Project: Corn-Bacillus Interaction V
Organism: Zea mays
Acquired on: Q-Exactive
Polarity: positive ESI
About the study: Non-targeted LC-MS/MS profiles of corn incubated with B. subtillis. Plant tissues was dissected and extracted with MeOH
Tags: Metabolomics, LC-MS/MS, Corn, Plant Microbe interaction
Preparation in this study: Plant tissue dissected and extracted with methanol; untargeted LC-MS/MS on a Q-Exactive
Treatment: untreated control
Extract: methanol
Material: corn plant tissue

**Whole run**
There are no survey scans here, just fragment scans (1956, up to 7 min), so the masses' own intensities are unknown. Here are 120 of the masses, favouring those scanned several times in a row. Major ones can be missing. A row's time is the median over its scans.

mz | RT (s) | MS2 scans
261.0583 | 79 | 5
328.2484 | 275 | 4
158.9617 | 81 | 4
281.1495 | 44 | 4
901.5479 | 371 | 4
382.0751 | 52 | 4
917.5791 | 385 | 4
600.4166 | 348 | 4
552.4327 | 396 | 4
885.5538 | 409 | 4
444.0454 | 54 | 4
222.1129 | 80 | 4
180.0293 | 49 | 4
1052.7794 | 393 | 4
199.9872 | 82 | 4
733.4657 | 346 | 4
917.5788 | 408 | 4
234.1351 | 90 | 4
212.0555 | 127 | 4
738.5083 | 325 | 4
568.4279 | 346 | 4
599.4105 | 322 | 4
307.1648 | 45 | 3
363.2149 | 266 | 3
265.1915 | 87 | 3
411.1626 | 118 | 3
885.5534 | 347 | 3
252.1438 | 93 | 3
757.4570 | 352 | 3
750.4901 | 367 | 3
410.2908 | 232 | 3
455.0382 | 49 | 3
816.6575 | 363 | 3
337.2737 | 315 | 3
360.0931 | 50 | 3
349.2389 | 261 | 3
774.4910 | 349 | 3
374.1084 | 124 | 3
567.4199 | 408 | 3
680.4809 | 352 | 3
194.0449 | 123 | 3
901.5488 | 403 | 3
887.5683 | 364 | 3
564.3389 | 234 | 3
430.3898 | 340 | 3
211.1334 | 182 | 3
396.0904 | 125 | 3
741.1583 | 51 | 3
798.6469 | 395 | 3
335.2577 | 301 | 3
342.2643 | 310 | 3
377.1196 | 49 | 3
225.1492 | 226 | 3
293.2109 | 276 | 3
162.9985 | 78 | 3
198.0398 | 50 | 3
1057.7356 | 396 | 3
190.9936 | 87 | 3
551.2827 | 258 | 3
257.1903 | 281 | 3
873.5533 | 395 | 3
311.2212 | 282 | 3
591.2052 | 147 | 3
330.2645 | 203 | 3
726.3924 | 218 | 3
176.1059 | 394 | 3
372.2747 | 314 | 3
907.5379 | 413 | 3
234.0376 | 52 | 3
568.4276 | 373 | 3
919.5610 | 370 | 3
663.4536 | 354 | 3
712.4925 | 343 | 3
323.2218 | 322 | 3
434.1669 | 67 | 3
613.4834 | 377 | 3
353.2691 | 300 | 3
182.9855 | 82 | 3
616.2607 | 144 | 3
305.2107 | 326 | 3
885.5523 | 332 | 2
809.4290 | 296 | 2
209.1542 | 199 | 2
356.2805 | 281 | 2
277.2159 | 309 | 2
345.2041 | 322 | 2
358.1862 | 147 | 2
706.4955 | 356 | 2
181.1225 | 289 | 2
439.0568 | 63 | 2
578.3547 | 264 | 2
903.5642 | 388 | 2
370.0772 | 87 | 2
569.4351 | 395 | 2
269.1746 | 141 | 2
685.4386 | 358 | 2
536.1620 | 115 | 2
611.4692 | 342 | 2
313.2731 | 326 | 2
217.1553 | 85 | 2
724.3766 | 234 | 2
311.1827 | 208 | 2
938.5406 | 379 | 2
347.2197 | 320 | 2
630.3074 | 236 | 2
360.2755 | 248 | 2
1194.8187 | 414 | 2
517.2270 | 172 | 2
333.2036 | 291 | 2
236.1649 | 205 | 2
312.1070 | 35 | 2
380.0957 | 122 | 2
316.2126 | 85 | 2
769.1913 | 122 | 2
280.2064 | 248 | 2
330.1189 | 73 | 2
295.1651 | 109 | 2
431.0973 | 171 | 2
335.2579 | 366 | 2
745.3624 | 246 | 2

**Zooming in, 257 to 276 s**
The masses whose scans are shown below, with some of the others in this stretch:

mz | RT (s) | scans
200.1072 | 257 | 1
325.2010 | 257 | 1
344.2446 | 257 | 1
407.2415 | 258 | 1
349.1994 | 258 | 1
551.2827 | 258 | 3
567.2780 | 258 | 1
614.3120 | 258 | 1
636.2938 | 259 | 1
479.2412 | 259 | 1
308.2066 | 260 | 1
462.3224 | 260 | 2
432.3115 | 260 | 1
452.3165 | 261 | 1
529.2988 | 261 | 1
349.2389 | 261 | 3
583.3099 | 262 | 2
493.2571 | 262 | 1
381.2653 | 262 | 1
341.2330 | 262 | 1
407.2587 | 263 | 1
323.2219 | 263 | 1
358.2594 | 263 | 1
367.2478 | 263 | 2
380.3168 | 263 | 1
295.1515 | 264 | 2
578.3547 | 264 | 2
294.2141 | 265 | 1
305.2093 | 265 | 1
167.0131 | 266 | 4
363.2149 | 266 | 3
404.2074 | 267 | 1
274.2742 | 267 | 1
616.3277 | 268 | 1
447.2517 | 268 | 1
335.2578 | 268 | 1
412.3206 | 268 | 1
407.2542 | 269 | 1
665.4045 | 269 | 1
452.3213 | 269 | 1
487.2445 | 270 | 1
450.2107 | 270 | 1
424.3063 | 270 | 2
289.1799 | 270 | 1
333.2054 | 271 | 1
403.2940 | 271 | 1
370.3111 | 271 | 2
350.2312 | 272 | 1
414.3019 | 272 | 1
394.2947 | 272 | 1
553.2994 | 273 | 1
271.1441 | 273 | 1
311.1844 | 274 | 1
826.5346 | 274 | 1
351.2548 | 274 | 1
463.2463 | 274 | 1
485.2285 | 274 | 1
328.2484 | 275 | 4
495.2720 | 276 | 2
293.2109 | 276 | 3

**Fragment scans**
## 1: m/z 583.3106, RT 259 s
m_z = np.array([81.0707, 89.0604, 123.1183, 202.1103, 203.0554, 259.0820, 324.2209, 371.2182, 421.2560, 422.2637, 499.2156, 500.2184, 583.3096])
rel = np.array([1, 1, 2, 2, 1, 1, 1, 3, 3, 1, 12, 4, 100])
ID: C28H48NaO11+; most likely C28H48O11 as [M+Na]+. No structure assigned. Another ion of the same compound would help confirm this. (p = 0.85)

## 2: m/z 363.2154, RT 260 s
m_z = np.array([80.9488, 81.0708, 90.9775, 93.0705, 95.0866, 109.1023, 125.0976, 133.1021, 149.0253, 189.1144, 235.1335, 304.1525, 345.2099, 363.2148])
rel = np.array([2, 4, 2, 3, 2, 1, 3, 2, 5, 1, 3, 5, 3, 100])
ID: By mass alone: 93.0705 C7H9+.

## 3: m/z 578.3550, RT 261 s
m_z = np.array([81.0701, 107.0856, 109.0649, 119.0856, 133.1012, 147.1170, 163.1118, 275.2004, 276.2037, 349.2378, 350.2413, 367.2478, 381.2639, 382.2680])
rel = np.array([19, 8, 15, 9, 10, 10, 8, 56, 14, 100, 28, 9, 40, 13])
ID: Comes out with scan 1, and the two masses fit one molecule, C28H48O11, as [M+Na]+ there and [M+NH4]+ here. So this ion is probably C28H52NO11+.

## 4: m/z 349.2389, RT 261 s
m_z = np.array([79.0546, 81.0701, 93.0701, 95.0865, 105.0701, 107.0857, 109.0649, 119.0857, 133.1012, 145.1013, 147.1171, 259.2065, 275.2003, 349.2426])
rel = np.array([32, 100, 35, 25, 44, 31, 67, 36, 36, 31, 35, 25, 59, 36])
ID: Peaks explained: 275.2003 C18H27O2+, 109.0649 C7H9O+, 81.0701 C6H9+. The ion is C21H33O4+. (p = 1.00).
Ranked candidates for C21H34O5 [M+H-H2O]+:
  38% CCC=CCC1C(=O)C=CC1CCCCCCCC(=O)OCC(O)CO
  62% other

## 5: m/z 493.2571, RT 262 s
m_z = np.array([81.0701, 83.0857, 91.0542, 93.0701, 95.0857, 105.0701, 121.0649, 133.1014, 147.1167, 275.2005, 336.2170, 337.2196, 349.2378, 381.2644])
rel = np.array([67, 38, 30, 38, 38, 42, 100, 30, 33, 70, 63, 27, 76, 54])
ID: By mass alone: 121.0649 C8H9O+, 105.0701 C8H9+, 95.0857 C7H11+, 93.0701 C7H9+, 81.0701 C6H9+.

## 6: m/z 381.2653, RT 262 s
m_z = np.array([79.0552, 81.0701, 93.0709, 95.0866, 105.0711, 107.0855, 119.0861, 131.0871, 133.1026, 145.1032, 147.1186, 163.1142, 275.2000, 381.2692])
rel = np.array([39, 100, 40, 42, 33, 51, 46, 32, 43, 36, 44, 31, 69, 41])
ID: By mass alone: 119.0861 C9H11+, 107.0855 C8H11+, 81.0701 C6H9+.

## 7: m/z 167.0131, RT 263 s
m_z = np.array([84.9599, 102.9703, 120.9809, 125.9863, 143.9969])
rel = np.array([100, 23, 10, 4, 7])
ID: Reads as inorganic or metal-containing ion. (p = 0.80)

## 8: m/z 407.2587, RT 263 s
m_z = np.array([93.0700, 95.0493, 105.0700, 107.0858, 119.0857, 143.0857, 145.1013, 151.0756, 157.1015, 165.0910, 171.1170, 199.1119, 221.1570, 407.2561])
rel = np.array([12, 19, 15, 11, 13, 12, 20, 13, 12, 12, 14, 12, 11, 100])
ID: Fragment formulas: 145.1013 C11H13+, 105.0700 C8H9+, 95.0493 C6H7O+. Ion formula probably C27H35O3+. (p = 0.84)

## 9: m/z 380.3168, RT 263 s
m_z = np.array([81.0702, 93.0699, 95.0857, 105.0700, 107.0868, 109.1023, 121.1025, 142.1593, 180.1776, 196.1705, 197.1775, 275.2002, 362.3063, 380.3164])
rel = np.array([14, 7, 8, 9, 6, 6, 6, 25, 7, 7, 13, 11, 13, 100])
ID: Ion formula probably C23H42NO3+. A better scan would help confirm this. (p = 0.81)

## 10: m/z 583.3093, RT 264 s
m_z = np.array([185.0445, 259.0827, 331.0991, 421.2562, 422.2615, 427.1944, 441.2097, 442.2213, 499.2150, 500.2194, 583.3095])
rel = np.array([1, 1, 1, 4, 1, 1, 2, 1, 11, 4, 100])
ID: C28H48NaO11+; most likely C28H48O11 as [M+Na]+. No structure assigned. Another ion of the same compound would help confirm this. (p = 0.87)

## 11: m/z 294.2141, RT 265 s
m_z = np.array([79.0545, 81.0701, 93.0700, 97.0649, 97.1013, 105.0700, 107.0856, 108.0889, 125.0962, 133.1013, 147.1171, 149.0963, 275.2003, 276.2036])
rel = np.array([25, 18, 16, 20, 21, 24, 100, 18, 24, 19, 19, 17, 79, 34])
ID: The ion is C18H29O3+. What was isolated is the M+1 isotope of that ion. (p = 0.98)

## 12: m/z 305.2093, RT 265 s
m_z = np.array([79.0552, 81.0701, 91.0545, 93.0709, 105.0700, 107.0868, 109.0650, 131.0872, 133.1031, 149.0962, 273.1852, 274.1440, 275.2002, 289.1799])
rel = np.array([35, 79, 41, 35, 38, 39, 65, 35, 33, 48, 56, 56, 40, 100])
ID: By mass alone: 149.0962 C10H13O+, 109.0650 C7H9O+, 105.0700 C8H9+, 91.0545 C7H7+, 81.0701 C6H9+. Often a marker: 91.0545 (benzyl or tropylium); isomers are possible.

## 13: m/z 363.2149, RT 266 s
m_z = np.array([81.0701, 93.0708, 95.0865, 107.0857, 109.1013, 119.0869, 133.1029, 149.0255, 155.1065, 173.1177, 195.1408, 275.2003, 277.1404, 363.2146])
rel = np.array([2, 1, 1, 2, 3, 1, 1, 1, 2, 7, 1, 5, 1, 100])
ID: C19H32NaO5+; most likely C19H32O5 as [M+Na]+. No structure assigned. A better scan would help confirm this. (p = 0.88)

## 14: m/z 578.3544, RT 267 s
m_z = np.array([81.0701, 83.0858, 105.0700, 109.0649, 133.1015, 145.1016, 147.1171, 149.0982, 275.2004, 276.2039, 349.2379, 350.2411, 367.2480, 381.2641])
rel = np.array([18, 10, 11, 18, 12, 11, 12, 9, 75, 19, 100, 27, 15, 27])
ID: Comes out with scan 1, and together they fit one molecule, C28H48O11, as [M+Na]+ there and [M+NH4]+ here. That would make the ion C28H52NO11+.

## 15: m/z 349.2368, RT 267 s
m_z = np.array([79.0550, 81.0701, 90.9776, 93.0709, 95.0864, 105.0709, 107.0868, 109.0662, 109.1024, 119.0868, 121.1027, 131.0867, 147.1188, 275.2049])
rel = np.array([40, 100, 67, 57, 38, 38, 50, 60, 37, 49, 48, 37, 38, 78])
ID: Ion formula probably C21H33O4+. A better scan would help confirm this.

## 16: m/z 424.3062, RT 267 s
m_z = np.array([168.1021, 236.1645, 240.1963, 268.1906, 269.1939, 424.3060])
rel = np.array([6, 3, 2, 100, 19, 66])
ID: Tentative formulas, best first: C24H42NO5+ 0.72. Under C24H42NO5+: assigned product ions: 268.1906 C15H26NO3+, 168.1021 C9H14NO2+.

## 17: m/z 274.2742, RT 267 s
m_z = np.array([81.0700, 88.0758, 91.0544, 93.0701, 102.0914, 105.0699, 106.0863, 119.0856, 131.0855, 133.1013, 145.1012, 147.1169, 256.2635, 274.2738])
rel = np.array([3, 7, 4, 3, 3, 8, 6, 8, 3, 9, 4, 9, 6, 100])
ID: Peaks explained: 256.2635 C16H34NO+, 93.0701 C7H9+, 81.0700 C6H9+. The ion is C16H36NO2+.

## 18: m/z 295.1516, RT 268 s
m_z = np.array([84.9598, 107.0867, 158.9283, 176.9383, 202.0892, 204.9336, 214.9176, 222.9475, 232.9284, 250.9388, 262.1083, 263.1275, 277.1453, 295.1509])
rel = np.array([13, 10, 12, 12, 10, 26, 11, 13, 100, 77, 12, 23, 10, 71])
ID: C14H24NaO5+; most likely C14H24O5 as [M+Na]+. No structure assigned. Much of the strong signal is not assigned to this ion.

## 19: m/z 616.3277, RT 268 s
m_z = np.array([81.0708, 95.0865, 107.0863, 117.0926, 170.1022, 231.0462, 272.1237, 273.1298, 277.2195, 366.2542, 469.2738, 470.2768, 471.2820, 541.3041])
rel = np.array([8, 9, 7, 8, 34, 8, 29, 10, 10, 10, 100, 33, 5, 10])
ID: By mass alone: 107.0863 C8H11+, 81.0708 C6H9+.

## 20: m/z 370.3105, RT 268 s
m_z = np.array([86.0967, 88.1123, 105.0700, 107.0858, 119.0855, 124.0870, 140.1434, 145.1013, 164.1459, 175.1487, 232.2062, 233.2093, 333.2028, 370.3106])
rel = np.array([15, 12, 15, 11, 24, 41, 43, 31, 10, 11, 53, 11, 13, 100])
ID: By mass alone: 145.1013 C11H13+, 140.1434 C9H18N+, 124.0870 C6H10N3+, 119.0855 C9H11+, 86.0967 C5H12N+. Often a marker: 86.0967 (leucine or isoleucine immonium); isomers are possible.

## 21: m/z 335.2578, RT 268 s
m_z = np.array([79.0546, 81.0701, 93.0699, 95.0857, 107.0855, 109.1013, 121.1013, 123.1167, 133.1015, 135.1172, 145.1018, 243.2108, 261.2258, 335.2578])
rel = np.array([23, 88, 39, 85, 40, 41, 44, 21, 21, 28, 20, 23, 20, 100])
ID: Fragment formulas: 109.1013 C8H13+, 107.0855 C8H11+, 95.0857 C7H11+, 81.0701 C6H9+. Tentatively the lipid MG 18:3 (C21H36O4, [M+H-H2O]+). (p = 0.69)

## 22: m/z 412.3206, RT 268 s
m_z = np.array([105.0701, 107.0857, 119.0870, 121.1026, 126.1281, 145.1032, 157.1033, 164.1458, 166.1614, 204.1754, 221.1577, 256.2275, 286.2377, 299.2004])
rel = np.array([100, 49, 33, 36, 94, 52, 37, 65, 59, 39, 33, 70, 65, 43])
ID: Fragment formulas: 126.1281 C8H16N+, 105.0701 C8H9+. Ion formula probably C27H42NO2+.

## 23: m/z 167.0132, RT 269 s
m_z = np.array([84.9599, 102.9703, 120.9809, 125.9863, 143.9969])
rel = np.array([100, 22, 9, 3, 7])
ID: Reads as inorganic or metal-containing ion. (p = 0.80)

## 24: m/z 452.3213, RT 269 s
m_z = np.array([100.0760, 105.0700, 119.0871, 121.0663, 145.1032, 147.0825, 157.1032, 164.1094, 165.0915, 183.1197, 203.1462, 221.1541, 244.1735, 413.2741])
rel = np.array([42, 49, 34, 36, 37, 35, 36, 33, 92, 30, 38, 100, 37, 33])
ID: Tentative formulas, best first: C26H46NO3S+ 0.12. By mass alone: 105.0700 C8H9+, 100.0760 C5H10NO+.

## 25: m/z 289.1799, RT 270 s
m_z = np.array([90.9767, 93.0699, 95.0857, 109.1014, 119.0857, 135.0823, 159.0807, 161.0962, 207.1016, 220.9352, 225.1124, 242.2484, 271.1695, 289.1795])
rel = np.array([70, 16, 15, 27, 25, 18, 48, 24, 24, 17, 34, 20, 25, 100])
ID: Peaks explained: 159.0807 C11H11O+, 119.0857 C9H11+, 109.1014 C8H13+. The ion is C18H25O3+.

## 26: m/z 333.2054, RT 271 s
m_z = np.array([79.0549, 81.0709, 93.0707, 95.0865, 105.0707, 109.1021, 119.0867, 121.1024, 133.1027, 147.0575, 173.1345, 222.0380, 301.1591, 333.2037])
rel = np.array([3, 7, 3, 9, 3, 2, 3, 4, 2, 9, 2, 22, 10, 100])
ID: By mass alone: 109.1021 C8H13+, 105.0707 C8H9+, 93.0707 C7H9+, 79.0549 C6H7+.

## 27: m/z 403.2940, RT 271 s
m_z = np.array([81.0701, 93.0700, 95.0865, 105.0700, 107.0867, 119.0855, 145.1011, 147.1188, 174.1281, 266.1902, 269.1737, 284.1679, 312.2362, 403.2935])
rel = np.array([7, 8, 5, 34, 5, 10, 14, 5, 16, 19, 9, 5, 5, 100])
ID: By mass alone: 174.1281 C12H16N+, 145.1011 C11H13+, 119.0855 C9H11+, 105.0700 C8H9+, 93.0700 C7H9+.

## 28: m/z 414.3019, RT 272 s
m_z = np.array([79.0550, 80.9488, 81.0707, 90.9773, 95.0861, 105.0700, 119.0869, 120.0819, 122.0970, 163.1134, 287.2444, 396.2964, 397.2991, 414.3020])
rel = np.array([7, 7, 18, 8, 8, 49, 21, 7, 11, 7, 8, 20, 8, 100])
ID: Assigned product ions: 122.0970 C8H12N+, 105.0700 C8H9+, 95.0861 C7H11+, 81.0707 C6H9+. Ion formula probably C26H40NO3+. (p = 0.82)

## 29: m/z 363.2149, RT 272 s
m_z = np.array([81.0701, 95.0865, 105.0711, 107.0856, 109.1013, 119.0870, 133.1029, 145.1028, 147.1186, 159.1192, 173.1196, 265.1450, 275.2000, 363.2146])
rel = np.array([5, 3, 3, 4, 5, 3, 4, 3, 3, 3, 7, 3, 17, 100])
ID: The ion is C19H32NaO5+. A better scan would help confirm this.

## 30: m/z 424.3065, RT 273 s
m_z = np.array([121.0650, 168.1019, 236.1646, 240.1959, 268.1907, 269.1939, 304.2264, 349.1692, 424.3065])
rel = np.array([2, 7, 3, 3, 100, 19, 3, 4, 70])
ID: Ion formula probably C24H42NO5+. Another ion of the same compound would help confirm this. (p = 0.67)

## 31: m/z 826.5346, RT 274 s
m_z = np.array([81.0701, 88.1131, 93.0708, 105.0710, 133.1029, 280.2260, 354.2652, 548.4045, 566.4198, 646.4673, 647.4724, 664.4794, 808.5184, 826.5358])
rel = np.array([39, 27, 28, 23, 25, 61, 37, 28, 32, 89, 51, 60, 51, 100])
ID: Losses from the precursor: C6H10O5 to 664.4794. By mass alone: 81.0701 C6H9+.

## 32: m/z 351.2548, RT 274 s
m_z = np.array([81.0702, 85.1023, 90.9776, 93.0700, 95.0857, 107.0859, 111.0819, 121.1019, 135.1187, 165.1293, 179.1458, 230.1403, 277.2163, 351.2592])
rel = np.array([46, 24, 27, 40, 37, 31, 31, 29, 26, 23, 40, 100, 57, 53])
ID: By mass alone: 107.0859 C8H11+, 95.0857 C7H11+, 93.0700 C7H9+, 81.0702 C6H9+.

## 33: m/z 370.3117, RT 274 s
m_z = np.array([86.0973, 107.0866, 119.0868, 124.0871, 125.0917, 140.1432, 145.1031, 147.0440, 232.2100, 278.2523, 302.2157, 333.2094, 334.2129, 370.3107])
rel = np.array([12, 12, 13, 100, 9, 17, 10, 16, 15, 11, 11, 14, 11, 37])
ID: By mass alone: 140.1432 C9H18N+, 86.0973 C5H12N+.

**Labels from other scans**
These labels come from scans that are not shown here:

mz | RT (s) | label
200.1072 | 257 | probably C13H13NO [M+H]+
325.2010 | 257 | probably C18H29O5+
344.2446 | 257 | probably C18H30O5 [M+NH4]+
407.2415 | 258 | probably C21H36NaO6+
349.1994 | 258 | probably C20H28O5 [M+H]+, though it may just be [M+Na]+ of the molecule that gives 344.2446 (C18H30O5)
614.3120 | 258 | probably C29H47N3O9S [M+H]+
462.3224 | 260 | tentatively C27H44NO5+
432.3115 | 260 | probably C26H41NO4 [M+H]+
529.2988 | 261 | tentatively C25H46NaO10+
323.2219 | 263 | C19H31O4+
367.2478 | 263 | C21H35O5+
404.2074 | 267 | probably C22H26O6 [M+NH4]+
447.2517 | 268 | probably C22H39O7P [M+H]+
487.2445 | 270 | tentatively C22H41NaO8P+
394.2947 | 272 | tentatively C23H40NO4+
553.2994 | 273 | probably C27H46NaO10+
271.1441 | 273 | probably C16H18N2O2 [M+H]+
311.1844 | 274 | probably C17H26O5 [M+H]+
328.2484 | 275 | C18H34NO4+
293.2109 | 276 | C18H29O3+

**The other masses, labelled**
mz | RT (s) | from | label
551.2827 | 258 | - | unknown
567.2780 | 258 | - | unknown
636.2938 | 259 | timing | probably [M+Na]+ of the molecule that gives 614.3120 (C29H47N3O9S)
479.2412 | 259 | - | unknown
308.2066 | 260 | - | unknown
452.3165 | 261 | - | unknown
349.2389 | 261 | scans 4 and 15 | C21H33O4+
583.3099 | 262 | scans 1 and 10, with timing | probably [M+Na]+ of the molecule that gives 578.3547 (C28H48O11)
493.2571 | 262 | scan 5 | unknown
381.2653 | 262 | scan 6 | unknown
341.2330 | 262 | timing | probably [M+H]+ of the molecule that gives 363.2149 (C19H32O5)
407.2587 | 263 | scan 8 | tentatively C27H35O3+
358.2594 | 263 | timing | probably [M+NH4]+ of the molecule that gives 363.2149 (C19H32O5)
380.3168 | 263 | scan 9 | tentatively C23H42NO3+
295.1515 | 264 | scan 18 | probably C14H24O5 [M+Na]+ (the spectrum may be mixed)
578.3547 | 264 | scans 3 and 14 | probably C28H48O11 [M+NH4]+
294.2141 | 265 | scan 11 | perhaps an isotope peak of C18H29O3+
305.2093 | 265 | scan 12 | unknown
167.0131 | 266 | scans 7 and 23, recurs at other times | probably an inorganic or metal-containing ion (perhaps background, or a peak's tail)
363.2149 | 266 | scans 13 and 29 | probably C19H32O5 [M+Na]+
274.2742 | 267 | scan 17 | probably C16H36NO2+
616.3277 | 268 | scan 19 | unknown
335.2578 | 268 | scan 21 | tentatively MG 18:3, C21H36O4 [M+H-H2O]+
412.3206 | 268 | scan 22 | tentatively C27H42NO2+
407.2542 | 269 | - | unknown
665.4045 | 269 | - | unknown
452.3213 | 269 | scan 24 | unknown
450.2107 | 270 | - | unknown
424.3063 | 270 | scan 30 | tentatively C24H42NO5+
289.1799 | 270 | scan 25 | probably C18H25O3+
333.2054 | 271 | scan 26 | unknown
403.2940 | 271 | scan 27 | unknown
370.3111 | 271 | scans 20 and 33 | unknown
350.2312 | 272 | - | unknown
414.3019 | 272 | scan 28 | tentatively C26H40NO3+
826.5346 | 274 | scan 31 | unknown
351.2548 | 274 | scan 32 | unknown
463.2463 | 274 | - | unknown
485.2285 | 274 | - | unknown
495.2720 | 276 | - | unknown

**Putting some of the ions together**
- At 258 s, 2 masses probably come from one molecule, C29H47N3O9S: 614.3120 [M+H]+ and 636.2938 [M+Na]+.
- At 264 s, 2 masses probably come from one molecule, C28H48O11: 578.3547 [M+NH4]+ and 583.3099 [M+Na]+.
- At 266 s, 3 masses probably come from one molecule, C19H32O5: 363.2149 [M+Na]+, 341.2330 [M+H]+ and 358.2594 [M+NH4]+.